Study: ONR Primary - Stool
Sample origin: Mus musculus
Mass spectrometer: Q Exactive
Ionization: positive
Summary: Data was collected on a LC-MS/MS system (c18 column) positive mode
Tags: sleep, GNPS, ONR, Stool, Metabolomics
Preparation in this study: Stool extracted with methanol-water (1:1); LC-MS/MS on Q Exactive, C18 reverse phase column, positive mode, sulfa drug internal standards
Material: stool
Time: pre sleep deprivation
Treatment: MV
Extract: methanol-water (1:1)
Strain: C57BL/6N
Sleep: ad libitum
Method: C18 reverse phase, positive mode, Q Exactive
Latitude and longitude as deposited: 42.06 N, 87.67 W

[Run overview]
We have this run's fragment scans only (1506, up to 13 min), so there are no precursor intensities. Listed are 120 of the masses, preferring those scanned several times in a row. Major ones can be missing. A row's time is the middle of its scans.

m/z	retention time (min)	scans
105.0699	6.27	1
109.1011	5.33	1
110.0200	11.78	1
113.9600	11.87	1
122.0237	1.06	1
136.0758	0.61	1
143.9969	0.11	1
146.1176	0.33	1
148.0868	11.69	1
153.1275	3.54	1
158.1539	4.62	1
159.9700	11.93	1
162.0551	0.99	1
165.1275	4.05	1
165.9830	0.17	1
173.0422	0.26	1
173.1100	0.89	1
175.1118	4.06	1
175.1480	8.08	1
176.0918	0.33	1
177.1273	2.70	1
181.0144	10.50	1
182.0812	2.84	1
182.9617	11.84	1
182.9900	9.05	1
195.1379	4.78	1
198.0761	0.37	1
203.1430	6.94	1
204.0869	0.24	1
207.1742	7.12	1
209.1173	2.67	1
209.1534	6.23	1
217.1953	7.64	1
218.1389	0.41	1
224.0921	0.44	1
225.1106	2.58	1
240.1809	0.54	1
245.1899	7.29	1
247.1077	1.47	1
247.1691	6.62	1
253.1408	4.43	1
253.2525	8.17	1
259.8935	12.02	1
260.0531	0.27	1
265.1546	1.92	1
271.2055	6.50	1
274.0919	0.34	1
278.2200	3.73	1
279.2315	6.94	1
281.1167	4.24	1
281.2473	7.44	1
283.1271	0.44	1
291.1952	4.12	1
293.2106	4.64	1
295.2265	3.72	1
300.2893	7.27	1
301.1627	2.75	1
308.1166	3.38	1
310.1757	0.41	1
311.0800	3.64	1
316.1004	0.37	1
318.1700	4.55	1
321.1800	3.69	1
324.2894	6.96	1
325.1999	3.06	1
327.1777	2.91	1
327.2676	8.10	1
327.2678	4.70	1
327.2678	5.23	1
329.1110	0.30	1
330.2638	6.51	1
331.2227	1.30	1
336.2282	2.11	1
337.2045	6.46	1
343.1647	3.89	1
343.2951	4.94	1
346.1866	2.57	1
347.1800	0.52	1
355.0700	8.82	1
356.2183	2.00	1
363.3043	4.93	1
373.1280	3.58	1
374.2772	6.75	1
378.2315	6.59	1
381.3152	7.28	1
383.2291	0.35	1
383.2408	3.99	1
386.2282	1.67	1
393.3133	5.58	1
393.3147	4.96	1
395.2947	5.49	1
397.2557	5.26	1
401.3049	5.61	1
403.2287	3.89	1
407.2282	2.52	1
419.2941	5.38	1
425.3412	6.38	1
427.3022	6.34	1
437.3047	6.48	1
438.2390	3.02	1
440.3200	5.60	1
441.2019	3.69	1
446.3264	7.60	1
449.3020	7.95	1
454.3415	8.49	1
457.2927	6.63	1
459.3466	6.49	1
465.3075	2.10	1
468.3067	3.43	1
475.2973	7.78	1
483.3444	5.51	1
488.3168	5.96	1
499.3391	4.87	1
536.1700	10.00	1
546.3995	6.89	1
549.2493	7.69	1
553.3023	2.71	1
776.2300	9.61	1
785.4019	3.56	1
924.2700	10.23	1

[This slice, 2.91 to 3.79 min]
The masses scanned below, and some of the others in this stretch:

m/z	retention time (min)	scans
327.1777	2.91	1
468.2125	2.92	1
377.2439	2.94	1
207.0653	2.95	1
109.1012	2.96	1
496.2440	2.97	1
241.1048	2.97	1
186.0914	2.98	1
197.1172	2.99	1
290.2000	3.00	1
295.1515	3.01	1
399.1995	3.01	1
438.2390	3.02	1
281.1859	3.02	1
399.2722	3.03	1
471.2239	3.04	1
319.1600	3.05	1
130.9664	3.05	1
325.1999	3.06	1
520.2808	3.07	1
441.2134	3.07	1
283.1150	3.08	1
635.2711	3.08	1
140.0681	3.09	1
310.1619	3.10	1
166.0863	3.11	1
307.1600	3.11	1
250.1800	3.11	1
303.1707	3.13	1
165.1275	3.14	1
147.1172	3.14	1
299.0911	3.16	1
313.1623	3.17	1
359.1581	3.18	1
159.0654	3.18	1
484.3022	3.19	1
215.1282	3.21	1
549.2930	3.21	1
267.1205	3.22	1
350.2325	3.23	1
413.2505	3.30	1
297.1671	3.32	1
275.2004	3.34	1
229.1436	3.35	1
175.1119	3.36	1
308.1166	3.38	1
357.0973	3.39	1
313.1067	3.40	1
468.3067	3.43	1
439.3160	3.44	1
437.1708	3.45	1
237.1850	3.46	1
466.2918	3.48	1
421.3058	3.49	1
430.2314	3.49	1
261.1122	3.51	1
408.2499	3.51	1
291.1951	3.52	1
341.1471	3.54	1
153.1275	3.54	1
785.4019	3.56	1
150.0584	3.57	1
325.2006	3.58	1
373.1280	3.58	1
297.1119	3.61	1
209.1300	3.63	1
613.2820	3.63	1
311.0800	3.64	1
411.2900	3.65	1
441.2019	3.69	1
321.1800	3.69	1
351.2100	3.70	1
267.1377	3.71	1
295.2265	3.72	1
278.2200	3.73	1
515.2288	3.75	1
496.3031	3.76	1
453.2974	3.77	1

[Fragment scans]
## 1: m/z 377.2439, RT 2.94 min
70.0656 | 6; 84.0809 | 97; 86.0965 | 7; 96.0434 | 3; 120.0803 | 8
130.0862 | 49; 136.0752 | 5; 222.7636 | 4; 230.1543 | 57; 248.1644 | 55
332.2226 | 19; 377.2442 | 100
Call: Ion formula probably C21H33N2O4+. This ion alone may not settle the call. Estimated probability 0.53.
Assigned peaks:
377.2442 precursor
332.2226 C20H30NO3+ loss of CH3NO
248.1644 C15H22NO2+ loss of C6H11NO2
230.1543 C15H20NO+ loss of C6H13NO3
136.0752 C8H10NO+
130.0862 C6H12NO2+
120.0803 C8H10N+
86.0965 C5H12N+
84.0809 C5H10N+
70.0656 C4H8N+

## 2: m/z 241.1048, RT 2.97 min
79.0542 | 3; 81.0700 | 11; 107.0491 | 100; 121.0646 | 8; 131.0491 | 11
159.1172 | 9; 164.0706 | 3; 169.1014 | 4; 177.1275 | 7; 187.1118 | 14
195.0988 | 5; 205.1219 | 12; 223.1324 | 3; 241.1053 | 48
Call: Ion formula probably C10H18NaO5+. This ion alone may not settle the call. Estimated probability 0.67.
Assigned peaks:
241.1053 precursor
195.0988 C9H16NaO3+ loss of CH2O2
131.0491 C9H7O+
121.0646 C8H9O+
107.0491 C7H7O+
81.0700 C6H9+ loss of C4H9NaO5

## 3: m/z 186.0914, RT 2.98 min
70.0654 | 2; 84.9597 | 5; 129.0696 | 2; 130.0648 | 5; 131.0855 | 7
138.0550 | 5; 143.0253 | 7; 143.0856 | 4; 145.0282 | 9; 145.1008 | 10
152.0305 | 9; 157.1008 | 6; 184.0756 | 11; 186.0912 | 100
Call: Losses from the precursor: HNCO to 143.0856. Small ions: 143.0856 C11H11+, 131.0855 C10H11+, 130.0648 C9H8N+, 129.0696 C10H9+. Often a marker: 130.0648 (indole methylene); isomers are possible.

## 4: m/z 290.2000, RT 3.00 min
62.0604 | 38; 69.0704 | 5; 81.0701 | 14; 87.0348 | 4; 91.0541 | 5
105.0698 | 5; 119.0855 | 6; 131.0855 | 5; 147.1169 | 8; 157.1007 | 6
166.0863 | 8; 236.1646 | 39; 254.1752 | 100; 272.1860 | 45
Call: Small ions: 81.0701 C6H9+, 62.0604 C2H8NO+.

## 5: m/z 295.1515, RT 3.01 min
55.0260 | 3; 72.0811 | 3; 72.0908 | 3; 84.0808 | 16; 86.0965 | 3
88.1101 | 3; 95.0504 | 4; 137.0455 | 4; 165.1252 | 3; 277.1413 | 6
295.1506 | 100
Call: Losses from the precursor: H2O to 277.1413. Small ions: 86.0965 C5H12N+, 84.0808 C5H10N+, 72.0811 C4H10N+. Often a marker: 86.0965 (leucine or isoleucine immonium), 84.0808 (lysine or pipecolate immonium); isomers are possible.

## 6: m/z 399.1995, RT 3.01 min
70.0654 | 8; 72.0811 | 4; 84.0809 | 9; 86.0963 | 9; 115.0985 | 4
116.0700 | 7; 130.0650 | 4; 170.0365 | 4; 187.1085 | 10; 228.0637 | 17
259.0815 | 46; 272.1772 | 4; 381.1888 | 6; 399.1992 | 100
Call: Losses from the precursor: H2O to 381.1888. Small ions: 130.0650 C9H8N+, 116.0700 C5H10NO2+, 86.0963 C5H12N+, 84.0809 C5H10N+, 72.0811 C4H10N+, 70.0654 C4H8N+. Often a marker: 86.0963 (leucine or isoleucine immonium), 84.0809 (lysine or pipecolate immonium), 70.0654 (proline immonium); isomers are possible.

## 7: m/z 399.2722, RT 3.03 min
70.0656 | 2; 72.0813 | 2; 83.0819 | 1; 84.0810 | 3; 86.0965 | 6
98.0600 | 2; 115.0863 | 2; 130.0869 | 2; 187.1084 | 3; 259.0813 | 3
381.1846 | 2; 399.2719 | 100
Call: Small ions: 130.0869 C6H12NO2+, 115.0863 C5H11N2O+, 98.0600 C5H8NO+, 86.0965 C5H12N+, 84.0810 C5H10N+, 72.0813 C4H10N+, 70.0656 C4H8N+. Often a marker: 86.0965 (leucine or isoleucine immonium), 84.0810 (lysine or pipecolate immonium), 70.0656 (proline immonium); isomers are possible.

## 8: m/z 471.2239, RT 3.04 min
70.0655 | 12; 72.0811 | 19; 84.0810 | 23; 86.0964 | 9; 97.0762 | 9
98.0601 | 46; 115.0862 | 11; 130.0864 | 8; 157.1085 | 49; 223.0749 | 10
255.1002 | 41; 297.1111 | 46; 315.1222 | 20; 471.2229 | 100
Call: Formula candidates: C24H31N4O6+ 0.19. Small ions: 157.1085 C6H13N4O+, 130.0864 C6H12NO2+, 115.0862 C5H11N2O+, 98.0601 C5H8NO+, 97.0762 C5H9N2+, 86.0964 C5H12N+, 84.0810 C5H10N+, 72.0811 C4H10N+, 70.0655 C4H8N+. Often a marker: 86.0964 (leucine or isoleucine immonium), 84.0810 (lysine or pipecolate immonium), 70.0655 (proline immonium); isomers are possible.

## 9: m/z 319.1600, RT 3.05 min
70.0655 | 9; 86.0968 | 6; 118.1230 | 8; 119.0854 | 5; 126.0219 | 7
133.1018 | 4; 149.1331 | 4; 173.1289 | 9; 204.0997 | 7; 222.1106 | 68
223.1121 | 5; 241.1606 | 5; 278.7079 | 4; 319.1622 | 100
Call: Small ions: 119.0854 C9H11+, 118.1230 C6H16NO+, 86.0968 C5H12N+, 70.0655 C4H8N+.

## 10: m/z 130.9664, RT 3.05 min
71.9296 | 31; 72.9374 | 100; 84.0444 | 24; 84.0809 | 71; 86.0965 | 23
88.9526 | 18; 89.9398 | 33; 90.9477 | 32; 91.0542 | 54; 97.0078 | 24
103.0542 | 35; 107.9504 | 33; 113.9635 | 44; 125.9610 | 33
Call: Reads as inorganic or metal-containing ion. Estimated probability 0.80.

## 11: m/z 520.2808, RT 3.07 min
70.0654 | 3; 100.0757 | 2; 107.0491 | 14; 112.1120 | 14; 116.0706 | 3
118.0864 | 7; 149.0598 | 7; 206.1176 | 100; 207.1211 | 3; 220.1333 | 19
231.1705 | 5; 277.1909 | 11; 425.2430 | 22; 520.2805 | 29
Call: Ion formula probably C30H38N3O5+. This scan alone may not settle the call. Estimated probability 0.82.
Assigned peaks:
520.2805 precursor
425.2430 C25H33N2O4+ loss of C5H5NO
277.1909 C16H25N2O2+
231.1705 C11H23N2O3+
220.1333 C13H18NO2+
206.1176 C12H16NO2+
149.0598 C9H9O2+
118.0864 C5H12NO2+
112.1120 C7H14N+
107.0491 C7H7O+

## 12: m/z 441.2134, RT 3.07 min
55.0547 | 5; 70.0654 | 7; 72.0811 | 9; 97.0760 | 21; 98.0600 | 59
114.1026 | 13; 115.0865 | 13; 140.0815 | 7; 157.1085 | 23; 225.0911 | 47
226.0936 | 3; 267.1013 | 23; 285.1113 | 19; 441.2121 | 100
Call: Likely formula C23H28N4O5 ([M+H]+, ion C23H29N4O5+). Estimated probability 0.77.
Structure candidates for C23H28N4O5 [M+H]+, most likely first:
0.13 N=C(N)NCCCCNC(=O)C1c2cc(CCC(=O)O)ccc2OC1c1ccc(O)cc1 (in silico)
0.03 N=C(N)NCCCCNC(=O)C1C(c2ccc(O)cc2)C(C(=O)O)C1c1ccc(O)cc1 (in silico)
0.84 something else
Assigned peaks:
441.2121 precursor
285.1113 C17H17O4+ loss of C6H12N4O
267.1013 C17H15O3+ loss of C6H14N4O2
225.0911 C15H13O2+
157.1085 C6H13N4O+
140.0815 C6H10N3O+
115.0865 C5H11N2O+
114.1026 C5H12N3+
98.0600 C5H8NO+
97.0760 C5H9N2+
72.0811 C4H10N+
70.0654 C4H8N+
55.0547 C4H7+

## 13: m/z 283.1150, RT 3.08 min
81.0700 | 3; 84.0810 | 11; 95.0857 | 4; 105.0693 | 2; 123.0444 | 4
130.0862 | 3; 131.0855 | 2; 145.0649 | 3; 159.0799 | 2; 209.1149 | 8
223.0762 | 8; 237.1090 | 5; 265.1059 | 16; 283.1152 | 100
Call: Losses from the precursor: CH2O2 to 237.1090, C2H2O3 to 209.1149. Small ions: 131.0855 C10H11+, 130.0862 C6H12NO2+, 105.0693 C8H9+, 95.0857 C7H11+, 84.0810 C5H10N+, 81.0700 C6H9+. Often a marker: 84.0810 (lysine or pipecolate immonium); isomers are possible.

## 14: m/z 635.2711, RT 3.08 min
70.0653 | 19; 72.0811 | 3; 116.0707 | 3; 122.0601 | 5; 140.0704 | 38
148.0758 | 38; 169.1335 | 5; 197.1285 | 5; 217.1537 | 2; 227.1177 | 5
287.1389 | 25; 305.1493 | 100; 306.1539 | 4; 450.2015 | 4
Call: Small ions: 122.0601 C7H8NO+, 70.0653 C4H8N+. Often a marker: 70.0653 (proline immonium); isomers are possible.

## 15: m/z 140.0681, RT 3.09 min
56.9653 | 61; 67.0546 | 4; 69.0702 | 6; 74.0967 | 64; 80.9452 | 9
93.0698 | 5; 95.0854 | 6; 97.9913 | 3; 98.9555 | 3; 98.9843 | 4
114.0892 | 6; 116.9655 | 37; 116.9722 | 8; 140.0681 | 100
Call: Ion formula probably C5H11NNaO2+. The call may need more than this one scan. Some main peaks are unassigned, so the spectrum may be mixed.

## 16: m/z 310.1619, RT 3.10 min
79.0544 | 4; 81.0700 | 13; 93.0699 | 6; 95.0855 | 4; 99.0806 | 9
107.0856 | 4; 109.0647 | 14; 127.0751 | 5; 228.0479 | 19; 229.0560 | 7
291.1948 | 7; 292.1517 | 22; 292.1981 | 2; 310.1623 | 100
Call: Likely formula C14H25NO5 ([M+Na]+, ion C14H25NNaO5+). This ion alone may not settle the call. Estimated probability 0.86.
Assigned peaks:
310.1623 precursor
292.1517 C14H23NNaO4+ loss of H2O
127.0751 C7H11O2+ loss of C7H14NNaO3
109.0647 C7H9O+
107.0856 C8H11+
99.0806 C6H11O+
95.0855 C7H11+
93.0699 C7H9+
81.0700 C6H9+
79.0544 C6H7+

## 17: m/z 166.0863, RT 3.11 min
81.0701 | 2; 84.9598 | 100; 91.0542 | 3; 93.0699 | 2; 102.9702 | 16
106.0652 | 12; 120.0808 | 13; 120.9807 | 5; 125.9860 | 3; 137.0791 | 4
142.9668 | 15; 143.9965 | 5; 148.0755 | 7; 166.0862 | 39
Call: The ion is C9H12NO2+. Some main peaks are unassigned, so the spectrum may be mixed.

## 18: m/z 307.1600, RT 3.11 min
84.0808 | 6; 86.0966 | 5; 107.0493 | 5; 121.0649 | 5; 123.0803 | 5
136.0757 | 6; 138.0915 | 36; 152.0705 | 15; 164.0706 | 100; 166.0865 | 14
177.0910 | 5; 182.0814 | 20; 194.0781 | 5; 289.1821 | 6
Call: Formula candidates: C11H23N4O6+ 0.36. Small ions: 138.0915 C8H12NO+, 136.0757 C8H10NO+, 107.0493 C7H7O+, 86.0966 C5H12N+, 84.0808 C5H10N+.

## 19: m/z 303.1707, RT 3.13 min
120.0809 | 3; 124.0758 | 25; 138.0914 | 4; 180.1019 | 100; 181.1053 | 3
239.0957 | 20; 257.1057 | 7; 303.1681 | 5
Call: Ion formula probably C17H23N2O3+. Estimated probability 0.53.
Assigned peaks:
303.1681 precursor
180.1019 C10H14NO2+ loss of C7H9NO
138.0914 C8H12NO+ loss of C9H11NO2
124.0758 C7H10NO+ loss of C10H13NO2

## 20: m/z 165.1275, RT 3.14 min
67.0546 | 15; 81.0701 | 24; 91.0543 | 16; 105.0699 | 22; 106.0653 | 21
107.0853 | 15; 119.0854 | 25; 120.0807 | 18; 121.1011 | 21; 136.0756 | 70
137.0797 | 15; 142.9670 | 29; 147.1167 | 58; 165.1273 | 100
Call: Losses from the precursor: H2O to 147.1167, C2H6O to 119.0854. Small ions: 147.1167 C11H15+, 121.1011 C9H13+, 120.0807 C8H10N+, 119.0854 C9H11+, 107.0853 C8H11+, 106.0653 C7H8N+, 105.0699 C8H9+, 91.0543 C7H7+, 81.0701 C6H9+, 67.0546 C5H7+. Often a marker: 120.0807 (phenylalanine immonium), 91.0543 (benzyl or tropylium); isomers are possible.

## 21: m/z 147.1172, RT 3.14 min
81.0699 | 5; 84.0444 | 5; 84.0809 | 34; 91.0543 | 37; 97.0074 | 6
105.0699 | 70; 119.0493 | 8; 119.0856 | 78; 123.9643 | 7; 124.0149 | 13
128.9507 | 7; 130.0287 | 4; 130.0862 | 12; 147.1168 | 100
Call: Losses from the precursor: C2H4 to 119.0856, C3H6 to 105.0699, C4H8 to 91.0543. Small ions: 119.0856 C9H11+, 105.0699 C8H9+, 91.0543 C7H7+, 81.0699 C6H9+. Often a marker: 91.0543 (benzyl or tropylium); isomers are possible.

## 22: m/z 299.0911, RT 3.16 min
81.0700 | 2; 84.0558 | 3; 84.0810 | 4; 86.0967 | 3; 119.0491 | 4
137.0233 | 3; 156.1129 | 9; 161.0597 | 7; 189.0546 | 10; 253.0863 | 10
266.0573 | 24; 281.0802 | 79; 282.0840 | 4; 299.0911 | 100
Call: Likely formula C17H14O5 ([M+H]+, ion C17H15O5+). Estimated probability 0.90.
Assigned peaks:
299.0911 precursor
281.0802 C17H13O4+ loss of H2O
266.0573 C16H10O4+•
253.0863 C16H13O3+ loss of CH2O2
189.0546 C11H9O3+ loss of C6H6O2
161.0597 C10H9O2+ loss of C7H6O3
119.0491 C8H7O+ loss of C9H8O4

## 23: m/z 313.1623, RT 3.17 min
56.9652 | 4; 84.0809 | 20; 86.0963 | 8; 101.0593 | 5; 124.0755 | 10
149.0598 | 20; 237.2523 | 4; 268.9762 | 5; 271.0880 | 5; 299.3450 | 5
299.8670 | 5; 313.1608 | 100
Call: Small ions: 86.0963 C5H12N+, 84.0809 C5H10N+. Often a marker: 86.0963 (leucine or isoleucine immonium), 84.0809 (lysine or pipecolate immonium); isomers are possible.

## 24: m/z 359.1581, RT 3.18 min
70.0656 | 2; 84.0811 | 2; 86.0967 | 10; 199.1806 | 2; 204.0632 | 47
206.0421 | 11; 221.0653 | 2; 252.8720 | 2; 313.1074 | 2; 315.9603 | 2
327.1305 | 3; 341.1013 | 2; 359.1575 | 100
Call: Likely formula C17H24N2O5 ([M+Na]+, ion C17H24N2NaO5+). This scan alone may not settle the call. Estimated probability 0.72.
Assigned peaks:
359.1575 precursor
327.1305 C16H20N2NaO4+ loss of CH4O
206.0421 C8H9NNaO4+ loss of C9H15NO
204.0632 C9H11NNaO3+ loss of C8H13NO2
86.0967 C5H12N+
84.0811 C5H10N+

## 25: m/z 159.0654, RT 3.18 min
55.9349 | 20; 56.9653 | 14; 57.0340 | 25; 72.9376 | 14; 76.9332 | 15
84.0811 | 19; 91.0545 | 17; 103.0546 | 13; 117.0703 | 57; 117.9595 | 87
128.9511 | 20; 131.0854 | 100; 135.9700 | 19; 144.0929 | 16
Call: Small ions: 91.0545 C7H7+, 57.0340 C3H5O+. Often a marker: 91.0545 (benzyl or tropylium); isomers are possible.

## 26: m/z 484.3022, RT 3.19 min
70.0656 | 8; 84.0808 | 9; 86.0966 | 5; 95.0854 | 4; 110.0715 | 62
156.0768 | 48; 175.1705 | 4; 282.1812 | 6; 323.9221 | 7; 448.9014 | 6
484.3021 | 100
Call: Ion formula probably C24H42N3O7+. Estimated probability 0.62.
Assigned peaks:
484.3021 precursor
282.1812 C14H24N3O3+
156.0768 C6H10N3O2+
110.0715 C5H8N3+
95.0854 C7H11+
86.0966 C5H12N+
84.0808 C5H10N+
70.0656 C4H8N+

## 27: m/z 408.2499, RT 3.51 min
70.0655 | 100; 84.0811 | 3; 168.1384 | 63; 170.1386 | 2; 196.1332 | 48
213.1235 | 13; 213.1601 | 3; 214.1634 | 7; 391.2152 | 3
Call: Likely formula C21H33N3O5 ([M+H]+, ion C21H34N3O5+). Estimated probability 0.98.
Structure candidates for C21H33N3O5 [M+H]+, most likely first:
0.20 CC(C)CCC(=O)N1CCCC1C(=O)N1CCCC1C(=O)N1CCCC1C(=O)O (in silico)
0.80 something else
Assigned peaks:
213.1235 C10H17N2O3+ loss of C11H17NO2
196.1332 C11H18NO2+
168.1384 C10H18NO+
70.0655 C4H8N+

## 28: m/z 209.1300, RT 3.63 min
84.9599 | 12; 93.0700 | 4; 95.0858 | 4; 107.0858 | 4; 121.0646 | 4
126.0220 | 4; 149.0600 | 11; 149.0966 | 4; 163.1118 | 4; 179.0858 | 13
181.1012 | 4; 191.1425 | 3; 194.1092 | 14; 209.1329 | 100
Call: Small ions: 163.1118 C11H15O+, 149.0966 C10H13O+, 107.0858 C8H11+, 95.0858 C7H11+, 93.0700 C7H9+.

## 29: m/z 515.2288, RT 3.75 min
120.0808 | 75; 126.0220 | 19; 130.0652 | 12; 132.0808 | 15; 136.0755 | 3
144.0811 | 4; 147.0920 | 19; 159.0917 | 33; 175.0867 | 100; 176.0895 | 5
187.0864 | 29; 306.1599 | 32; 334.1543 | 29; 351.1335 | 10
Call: [M+H]+ of C29H30N4O5; probably NC(Cc1ccccc1)C(=O)NC(Cc1c[nH]c2ccccc12)C(=O)NC(Cc1ccc(O)cc1)C(=O)O or a near isomer. Estimated probability 0.78. Class: Polypeptides.
Assigned peaks:
351.1335 C20H19N2O4+ loss of C9H12N2O
334.1543 C20H20N3O2+ loss of C9H11NO3
306.1599 C19H20N3O+
187.0864 C11H11N2O+
175.0867 C10H11N2O+
159.0917 C10H11N2+
147.0920 C9H11N2+
144.0811 C10H10N+
132.0808 C9H10N+
130.0652 C9H8N+
120.0808 C8H10N+

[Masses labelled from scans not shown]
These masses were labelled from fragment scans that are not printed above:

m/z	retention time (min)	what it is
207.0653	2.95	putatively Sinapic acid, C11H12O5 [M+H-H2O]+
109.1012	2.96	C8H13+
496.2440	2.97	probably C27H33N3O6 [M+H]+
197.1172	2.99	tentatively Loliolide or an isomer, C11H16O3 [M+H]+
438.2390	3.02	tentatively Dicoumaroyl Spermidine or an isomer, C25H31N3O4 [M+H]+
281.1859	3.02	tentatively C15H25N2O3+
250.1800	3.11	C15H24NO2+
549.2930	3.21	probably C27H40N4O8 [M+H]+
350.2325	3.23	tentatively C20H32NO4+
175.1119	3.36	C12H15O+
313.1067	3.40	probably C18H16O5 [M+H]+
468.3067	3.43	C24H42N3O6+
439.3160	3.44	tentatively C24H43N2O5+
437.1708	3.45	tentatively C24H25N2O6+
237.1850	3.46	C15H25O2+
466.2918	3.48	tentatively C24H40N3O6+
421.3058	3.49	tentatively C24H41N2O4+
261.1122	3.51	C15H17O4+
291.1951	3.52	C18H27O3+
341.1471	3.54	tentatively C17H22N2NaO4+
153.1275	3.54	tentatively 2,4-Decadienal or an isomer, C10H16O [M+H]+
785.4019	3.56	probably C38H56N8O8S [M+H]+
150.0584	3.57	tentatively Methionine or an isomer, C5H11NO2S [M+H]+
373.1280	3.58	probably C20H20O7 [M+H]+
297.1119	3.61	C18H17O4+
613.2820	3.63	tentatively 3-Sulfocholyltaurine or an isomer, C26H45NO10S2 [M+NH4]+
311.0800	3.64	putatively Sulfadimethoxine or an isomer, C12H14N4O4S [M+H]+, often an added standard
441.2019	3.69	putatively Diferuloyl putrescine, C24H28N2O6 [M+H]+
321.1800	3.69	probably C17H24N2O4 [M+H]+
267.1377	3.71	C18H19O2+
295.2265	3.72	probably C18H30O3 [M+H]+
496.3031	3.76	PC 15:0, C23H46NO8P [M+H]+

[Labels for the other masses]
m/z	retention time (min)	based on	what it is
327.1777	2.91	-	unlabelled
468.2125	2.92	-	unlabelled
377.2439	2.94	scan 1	tentatively C21H33N2O4+
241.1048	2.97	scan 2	tentatively C10H18NaO5+
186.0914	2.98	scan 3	unlabelled
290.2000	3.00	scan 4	unlabelled
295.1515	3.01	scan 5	unlabelled
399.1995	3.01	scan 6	unlabelled
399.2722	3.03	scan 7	unlabelled
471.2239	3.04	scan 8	unlabelled
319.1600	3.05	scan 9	unlabelled
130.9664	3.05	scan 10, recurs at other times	probably an inorganic or metal-containing ion (perhaps background, or a peak's tail)
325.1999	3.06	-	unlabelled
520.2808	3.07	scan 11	tentatively C30H38N3O5+
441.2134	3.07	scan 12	probably C23H28N4O5 [M+H]+
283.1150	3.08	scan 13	unlabelled
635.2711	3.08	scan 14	unlabelled
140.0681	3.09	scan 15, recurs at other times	tentatively C5H11NNaO2+ (the spectrum may be mixed) (perhaps background, or a peak's tail)
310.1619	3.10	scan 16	probably C14H25NO5 [M+Na]+
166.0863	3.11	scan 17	probably C9H12NO2+ (the spectrum may be mixed)
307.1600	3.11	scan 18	unlabelled
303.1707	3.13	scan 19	tentatively C17H23N2O3+
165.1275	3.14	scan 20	unlabelled
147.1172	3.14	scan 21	unlabelled
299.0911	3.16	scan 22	probably C17H14O5 [M+H]+
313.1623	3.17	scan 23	unlabelled
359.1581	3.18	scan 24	probably C17H24N2O5 [M+Na]+
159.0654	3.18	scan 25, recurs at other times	unlabelled (perhaps background, or a peak's tail)
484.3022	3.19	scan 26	tentatively C24H42N3O7+
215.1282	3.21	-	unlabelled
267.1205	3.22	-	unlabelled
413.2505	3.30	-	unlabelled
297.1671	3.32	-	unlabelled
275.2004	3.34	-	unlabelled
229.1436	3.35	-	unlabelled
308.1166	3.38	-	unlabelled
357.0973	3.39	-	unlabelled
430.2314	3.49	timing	probably [M+Na]+ of the molecule that gives 408.2499 (C21H33N3O5)
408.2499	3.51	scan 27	probably C21H33N3O5 [M+H]+
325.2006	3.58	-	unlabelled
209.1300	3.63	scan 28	unlabelled
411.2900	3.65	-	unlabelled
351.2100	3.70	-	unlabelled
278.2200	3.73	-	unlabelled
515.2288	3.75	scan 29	likely NC(Cc1ccccc1)C(=O)NC(Cc1c[nH]c2ccccc12)C(=O)NC(Cc1ccc(O)cc1)C(=O)O or an isomer, C29H30N4O5 [M+H]+
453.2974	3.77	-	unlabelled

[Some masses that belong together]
- At 3.51 min, 2 masses probably come from one molecule, C21H33N3O5: 408.2499 [M+H]+ and 430.2314 [M+Na]+.